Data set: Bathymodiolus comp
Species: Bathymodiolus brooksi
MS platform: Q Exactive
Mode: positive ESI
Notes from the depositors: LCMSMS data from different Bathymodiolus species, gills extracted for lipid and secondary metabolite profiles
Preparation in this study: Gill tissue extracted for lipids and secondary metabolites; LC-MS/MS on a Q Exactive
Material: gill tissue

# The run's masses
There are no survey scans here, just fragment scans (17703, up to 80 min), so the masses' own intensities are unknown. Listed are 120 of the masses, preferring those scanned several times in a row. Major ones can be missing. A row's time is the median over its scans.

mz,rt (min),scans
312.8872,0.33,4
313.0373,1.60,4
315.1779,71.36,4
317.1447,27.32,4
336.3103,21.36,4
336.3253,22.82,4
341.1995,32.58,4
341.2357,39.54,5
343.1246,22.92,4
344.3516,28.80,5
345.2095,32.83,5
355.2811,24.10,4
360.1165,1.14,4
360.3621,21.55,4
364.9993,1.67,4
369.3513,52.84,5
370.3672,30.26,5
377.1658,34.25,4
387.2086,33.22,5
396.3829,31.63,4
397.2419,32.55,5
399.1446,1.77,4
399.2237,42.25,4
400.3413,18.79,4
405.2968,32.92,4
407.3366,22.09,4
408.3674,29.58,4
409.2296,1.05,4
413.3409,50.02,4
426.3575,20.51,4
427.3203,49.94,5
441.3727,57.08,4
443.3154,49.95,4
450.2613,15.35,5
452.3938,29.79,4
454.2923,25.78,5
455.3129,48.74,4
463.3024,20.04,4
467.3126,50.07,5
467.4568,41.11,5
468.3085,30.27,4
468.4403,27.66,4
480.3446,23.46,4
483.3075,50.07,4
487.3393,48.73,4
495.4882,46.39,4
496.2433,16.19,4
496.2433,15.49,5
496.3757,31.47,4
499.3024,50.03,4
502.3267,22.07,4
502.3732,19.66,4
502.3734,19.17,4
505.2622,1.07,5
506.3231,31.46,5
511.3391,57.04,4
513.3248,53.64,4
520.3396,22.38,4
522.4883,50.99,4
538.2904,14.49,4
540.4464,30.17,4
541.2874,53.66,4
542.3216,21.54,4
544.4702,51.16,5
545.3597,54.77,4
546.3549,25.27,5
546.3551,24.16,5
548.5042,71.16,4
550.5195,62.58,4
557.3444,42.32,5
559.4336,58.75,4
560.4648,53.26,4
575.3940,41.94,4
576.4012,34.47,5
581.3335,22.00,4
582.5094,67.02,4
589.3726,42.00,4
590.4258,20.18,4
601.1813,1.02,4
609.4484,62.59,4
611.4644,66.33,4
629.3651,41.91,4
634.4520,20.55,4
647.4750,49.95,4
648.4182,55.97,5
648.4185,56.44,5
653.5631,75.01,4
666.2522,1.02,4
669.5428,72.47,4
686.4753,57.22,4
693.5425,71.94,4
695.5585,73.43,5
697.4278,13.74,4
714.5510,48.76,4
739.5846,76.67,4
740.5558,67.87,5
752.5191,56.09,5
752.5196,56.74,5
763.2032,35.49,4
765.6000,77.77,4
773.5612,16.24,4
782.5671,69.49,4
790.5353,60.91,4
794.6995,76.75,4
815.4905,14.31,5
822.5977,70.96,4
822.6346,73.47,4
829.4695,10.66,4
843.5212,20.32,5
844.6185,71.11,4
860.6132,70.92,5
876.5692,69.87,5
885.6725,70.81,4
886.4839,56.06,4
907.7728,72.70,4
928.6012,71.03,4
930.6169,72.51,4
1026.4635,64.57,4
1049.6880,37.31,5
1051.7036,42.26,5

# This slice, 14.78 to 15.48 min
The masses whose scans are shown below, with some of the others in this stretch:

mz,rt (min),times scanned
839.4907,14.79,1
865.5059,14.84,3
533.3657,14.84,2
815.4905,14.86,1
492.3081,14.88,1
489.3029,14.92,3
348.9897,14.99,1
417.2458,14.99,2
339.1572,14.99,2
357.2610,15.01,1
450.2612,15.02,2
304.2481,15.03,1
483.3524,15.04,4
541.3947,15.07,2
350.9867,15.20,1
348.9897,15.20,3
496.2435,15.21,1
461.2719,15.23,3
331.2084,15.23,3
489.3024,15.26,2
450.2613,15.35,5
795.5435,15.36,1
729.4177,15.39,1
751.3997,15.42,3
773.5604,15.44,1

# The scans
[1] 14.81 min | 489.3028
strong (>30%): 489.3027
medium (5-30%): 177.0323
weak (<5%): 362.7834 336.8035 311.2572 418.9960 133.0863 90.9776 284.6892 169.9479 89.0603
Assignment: C23H46NaO9+; most likely C23H46O9 as [M+Na]+. No structure assigned. This ion alone may not settle the call. Estimated probability 0.90.
Peaks: m/z 489.3027 precursor; m/z 311.2572 C17H36NaO3+; m/z 133.0863 C6H13O3+; m/z 89.0603 C4H9O2+

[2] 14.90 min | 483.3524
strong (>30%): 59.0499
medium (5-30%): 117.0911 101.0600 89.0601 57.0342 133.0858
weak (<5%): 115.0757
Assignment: [M+H]+ of C24H50O9; best candidate, uncertain: PPG (8), CC(O)COC(C)COC(C)COC(C)COC(C)COC(C)COC(C)COC(C)CO. Estimated probability 0.58.
Ranked candidates for C24H50O9 [M+H]+: PPG (8), CC(O)COC(C)COC(C)COC(C)COC(C)COC(C)COC(C)COC(C)CO, p=0.58; none of these, p=0.42
Peaks: m/z 133.0858 C6H13O3+; m/z 117.0911 C6H13O2+; m/z 115.0757 C6H11O2+; m/z 101.0600 C5H9O2+; m/z 89.0601 C4H9O2+; m/z 59.0499 C3H7O+; m/z 57.0342 C3H5O+

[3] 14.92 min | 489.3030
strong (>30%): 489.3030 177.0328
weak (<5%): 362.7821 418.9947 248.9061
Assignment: The ion is C23H46NaO9+. This ion alone may not settle the call.

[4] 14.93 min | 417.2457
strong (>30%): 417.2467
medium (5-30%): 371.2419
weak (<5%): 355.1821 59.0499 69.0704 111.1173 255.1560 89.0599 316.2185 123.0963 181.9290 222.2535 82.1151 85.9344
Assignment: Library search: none. No confident formula. Neutral losses: CH2O2 to 371.2419. Fragments with one fitting formula: 111.1173 C8H15+, 89.0599 C4H9O2+, 69.0704 C5H9+.

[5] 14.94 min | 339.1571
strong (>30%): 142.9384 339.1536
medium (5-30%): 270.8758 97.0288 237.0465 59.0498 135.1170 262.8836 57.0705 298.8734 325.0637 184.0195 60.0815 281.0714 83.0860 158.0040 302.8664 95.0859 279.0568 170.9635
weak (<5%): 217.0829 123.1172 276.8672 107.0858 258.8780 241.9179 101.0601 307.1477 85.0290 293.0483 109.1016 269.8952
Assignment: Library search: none. No confident formula. Fragments with one fitting formula: 135.1170 C10H15+, 97.0288 C5H5O2+, 95.0859 C7H11+, 83.0860 C6H11+, 60.0815 C3H10N+, 59.0498 C3H7O+, 57.0705 C4H9+.

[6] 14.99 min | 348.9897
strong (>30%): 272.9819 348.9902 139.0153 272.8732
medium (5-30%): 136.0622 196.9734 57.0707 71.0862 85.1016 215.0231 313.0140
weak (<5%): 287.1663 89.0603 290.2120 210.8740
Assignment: [M+Na]+ of C9H18Cl3O4P; probably Tris(1-chloro-2-propyl)phosphate, CC(CCl)OP(=O)(OC(C)CCl)OC(C)CCl or a near isomer. Estimated probability 0.81.
Ranked candidates for C9H18Cl3O4P [M+Na]+: Tris(1-chloro-2-propyl)phosphate, CC(CCl)OP(=O)(OC(C)CCl)OC(C)CCl, p=0.47; Tris(3-chloropropyl) phosphate, O=P(OCCCCl)(OCCCCl)OCCCCl, p=0.09; Tris(2-chloropropyl) phosphate, CC(Cl)COP(=O)(OCC(C)Cl)OCC(C)Cl, p=0.06; bis(1-chloropropan-2-yl) 2-chloropropyl phosphate, CC(Cl)COP(=O)(OC(C)CCl)OC(C)CCl, p=0.05; none of these, p=0.33
Peaks: m/z 348.9902 precursor; m/z 313.0140 C9H17Cl2NaO4P+; m/z 272.9819 C6H13Cl2NaO4P+; m/z 215.0231 C6H13ClO4P+; m/z 85.1016 C6H13+; m/z 71.0862 C5H11+; m/z 57.0707 C4H9+

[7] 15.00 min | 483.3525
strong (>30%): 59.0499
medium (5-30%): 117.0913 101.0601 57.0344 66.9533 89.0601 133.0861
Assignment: [M+H]+ of C24H50O9; best candidate, uncertain: PPG (8), CC(O)COC(C)COC(C)COC(C)COC(C)COC(C)COC(C)COC(C)CO. Estimated probability 0.58.
Ranked candidates for C24H50O9 [M+H]+: PPG (8), CC(O)COC(C)COC(C)COC(C)COC(C)COC(C)COC(C)COC(C)CO, p=0.58; none of these, p=0.42
Peaks: m/z 133.0861 C6H13O3+; m/z 117.0913 C6H13O2+; m/z 101.0601 C5H9O2+; m/z 89.0601 C4H9O2+; m/z 59.0499 C3H7O+; m/z 57.0344 C3H5O+

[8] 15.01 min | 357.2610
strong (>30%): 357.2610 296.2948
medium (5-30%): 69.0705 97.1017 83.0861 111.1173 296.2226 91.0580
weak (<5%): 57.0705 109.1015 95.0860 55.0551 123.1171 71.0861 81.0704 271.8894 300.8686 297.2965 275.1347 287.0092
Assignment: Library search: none. No confident formula. Fragments with one fitting formula: 123.1171 C9H15+, 111.1173 C8H15+, 109.1015 C8H13+, 97.1017 C7H13+, 95.0860 C7H11+, 83.0861 C6H11+, 81.0704 C6H9+, 71.0861 C5H11+, 69.0705 C5H9+, 57.0705 C4H9+.

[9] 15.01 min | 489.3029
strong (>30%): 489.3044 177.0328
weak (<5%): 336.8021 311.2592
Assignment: The ion is C23H46NaO9+. This ion alone may not settle the call.

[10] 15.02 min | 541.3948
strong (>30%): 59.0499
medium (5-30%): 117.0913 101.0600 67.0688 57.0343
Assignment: Likely PPG (9), CC(O)COC(C)COC(C)COC(C)COC(C)COC(C)COC(C)COC(C)COC(C)CO (C27H56O10, [M+H]+). Estimated probability 0.70.
Ranked candidates for C27H56O10 [M+H]+: PPG (9), CC(O)COC(C)COC(C)COC(C)COC(C)COC(C)COC(C)COC(C)COC(C)CO, p=0.70; none of these, p=0.30
Peaks: m/z 117.0913 C6H13O2+; m/z 101.0600 C5H9O2+; m/z 59.0499 C3H7O+; m/z 57.0343 C3H5O+

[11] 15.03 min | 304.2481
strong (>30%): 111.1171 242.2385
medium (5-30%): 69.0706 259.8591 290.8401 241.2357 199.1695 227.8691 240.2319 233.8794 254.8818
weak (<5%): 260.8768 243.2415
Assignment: [M+NH4]+ of C16H30O4; best candidate, uncertain: 2,2,4-Trimethyl-1,3-pentadienol diisobutyrate, CC(C)C(=O)OCC(C)(C)C(OC(=O)C(C)C)C(C)C. Estimated probability 0.69.
Ranked candidates for C16H30O4 [M+NH4]+: 2,2,4-Trimethyl-1,3-pentadienol diisobutyrate, CC(C)C(=O)OCC(C)(C)C(OC(=O)C(C)C)C(C)C, p=0.69; (3-butanoyloxy-2,2,4-trimethylpentyl) butanoate, CCCC(=O)OCC(C)(C)C(OC(=O)CCC)C(C)C, p=0.05; none of these, p=0.26
Peaks: m/z 240.2319 C15H30NO+; m/z 199.1695 C12H23O2+; m/z 111.1171 C8H15+; m/z 69.0706 C5H9+

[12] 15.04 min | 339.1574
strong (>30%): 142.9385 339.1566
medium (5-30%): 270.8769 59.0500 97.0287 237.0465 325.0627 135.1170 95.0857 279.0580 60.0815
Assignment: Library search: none. No confident formula. Fragments with one fitting formula: 135.1170 C10H15+, 97.0287 C5H5O2+, 95.0857 C7H11+, 60.0815 C3H10N+.

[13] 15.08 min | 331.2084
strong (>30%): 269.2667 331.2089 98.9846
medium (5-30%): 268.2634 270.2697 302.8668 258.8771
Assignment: The ion is C15H32NaO6+. This ion alone may not settle the call. Some main peaks are unassigned, so the spectrum may be mixed.

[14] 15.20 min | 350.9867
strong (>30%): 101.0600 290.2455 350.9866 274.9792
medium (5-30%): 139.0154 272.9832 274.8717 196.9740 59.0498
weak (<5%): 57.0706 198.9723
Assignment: Best ion formula, uncertain: C9H18Cl3NaO4P+. The selected precursor is its M+2 isotope peak.

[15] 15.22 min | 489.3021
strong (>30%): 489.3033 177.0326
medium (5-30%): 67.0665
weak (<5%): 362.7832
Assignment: Best ion formula, uncertain: C23H46NaO9+. This ion alone may not settle the call.

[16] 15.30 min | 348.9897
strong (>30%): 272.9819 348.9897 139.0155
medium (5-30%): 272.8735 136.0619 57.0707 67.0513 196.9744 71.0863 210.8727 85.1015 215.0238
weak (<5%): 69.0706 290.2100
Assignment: [M+Na]+ of C9H18Cl3O4P; probably Tris(1-chloro-2-propyl)phosphate, CC(CCl)OP(=O)(OC(C)CCl)OC(C)CCl or a near isomer. Estimated probability 0.80.
Ranked candidates for C9H18Cl3O4P [M+Na]+: Tris(1-chloro-2-propyl)phosphate, CC(CCl)OP(=O)(OC(C)CCl)OC(C)CCl, p=0.47; Tris(3-chloropropyl) phosphate, O=P(OCCCCl)(OCCCCl)OCCCCl, p=0.09; Tris(2-chloropropyl) phosphate, CC(Cl)COP(=O)(OCC(C)Cl)OCC(C)Cl, p=0.06; bis(1-chloropropan-2-yl) 2-chloropropyl phosphate, CC(Cl)COP(=O)(OC(C)CCl)OC(C)CCl, p=0.05; none of these, p=0.33
Peaks: m/z 348.9897 precursor; m/z 272.9819 C6H13Cl2NaO4P+; m/z 85.1015 C6H13+; m/z 71.0863 C5H11+; m/z 69.0706 C5H9+; m/z 57.0707 C4H9+

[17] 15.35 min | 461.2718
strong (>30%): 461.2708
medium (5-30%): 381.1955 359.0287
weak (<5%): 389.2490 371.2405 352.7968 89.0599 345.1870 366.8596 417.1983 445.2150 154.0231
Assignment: Reads as siloxane background ion. A better scan would help confirm this. Estimated probability 0.93.

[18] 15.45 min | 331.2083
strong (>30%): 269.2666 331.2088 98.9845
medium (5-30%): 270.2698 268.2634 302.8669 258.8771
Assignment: The ion is C15H32NaO6+. This ion alone may not settle the call. Some main peaks are unassigned, so the spectrum may be mixed.

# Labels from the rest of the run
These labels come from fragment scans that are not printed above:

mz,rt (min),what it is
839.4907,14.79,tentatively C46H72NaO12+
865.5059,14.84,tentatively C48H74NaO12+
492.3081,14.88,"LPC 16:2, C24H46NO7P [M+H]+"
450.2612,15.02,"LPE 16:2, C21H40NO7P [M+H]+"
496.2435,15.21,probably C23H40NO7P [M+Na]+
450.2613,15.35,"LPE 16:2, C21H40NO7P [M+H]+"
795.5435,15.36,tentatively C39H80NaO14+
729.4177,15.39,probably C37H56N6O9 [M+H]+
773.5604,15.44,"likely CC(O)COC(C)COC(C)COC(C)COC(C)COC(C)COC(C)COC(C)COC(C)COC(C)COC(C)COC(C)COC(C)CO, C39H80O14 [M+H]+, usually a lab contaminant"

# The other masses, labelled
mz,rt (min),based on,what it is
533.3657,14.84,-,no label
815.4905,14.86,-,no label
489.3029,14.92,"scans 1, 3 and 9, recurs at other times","probably C23H46O9 [M+Na]+ (perhaps background, or a peak's tail)"
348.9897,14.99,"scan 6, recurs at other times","likely Tris(1-chloro-2-propyl)phosphate or an isomer, C9H18Cl3O4P [M+Na]+, usually a lab contaminant (perhaps background, or a peak's tail)"
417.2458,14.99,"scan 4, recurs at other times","no label (perhaps background, or a peak's tail)"
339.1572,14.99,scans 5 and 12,no label
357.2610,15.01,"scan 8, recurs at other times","no label (perhaps background, or a peak's tail)"
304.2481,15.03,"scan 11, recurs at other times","tentatively 2,2,4-Trimethyl-1,3-pentadienol diisobutyrate, C16H30O4 [M+NH4]+, usually a lab contaminant (perhaps background, or a peak's tail)"
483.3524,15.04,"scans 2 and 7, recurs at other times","tentatively PPG (8), C24H50O9 [M+H]+, usually a lab contaminant (perhaps background, or a peak's tail)"
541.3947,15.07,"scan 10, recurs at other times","likely PPG (9), C27H56O10 [M+H]+, usually a lab contaminant (perhaps background, or a peak's tail)"
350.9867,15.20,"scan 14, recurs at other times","perhaps an isotope peak of C9H18Cl3NaO4P+ (perhaps background, or a peak's tail)"
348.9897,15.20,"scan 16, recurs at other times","likely Tris(1-chloro-2-propyl)phosphate or an isomer, C9H18Cl3O4P [M+Na]+, usually a lab contaminant (perhaps background, or a peak's tail)"
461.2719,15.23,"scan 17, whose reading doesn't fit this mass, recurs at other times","no label (perhaps background, or a peak's tail)"
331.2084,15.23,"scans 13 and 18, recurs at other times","probably C15H32NaO6+ (the spectrum may be mixed) (perhaps background, or a peak's tail)"
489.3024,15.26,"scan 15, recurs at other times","tentatively C23H46NaO9+ (perhaps background, or a peak's tail)"
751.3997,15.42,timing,probably [M+Na]+ of the molecule that gives 729.4177 (C37H56N6O9)

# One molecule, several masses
- At 15.39 min, 2 masses probably come from one molecule, C37H56N6O9: 729.4177 [M+H]+ and 751.3997 [M+Na]+.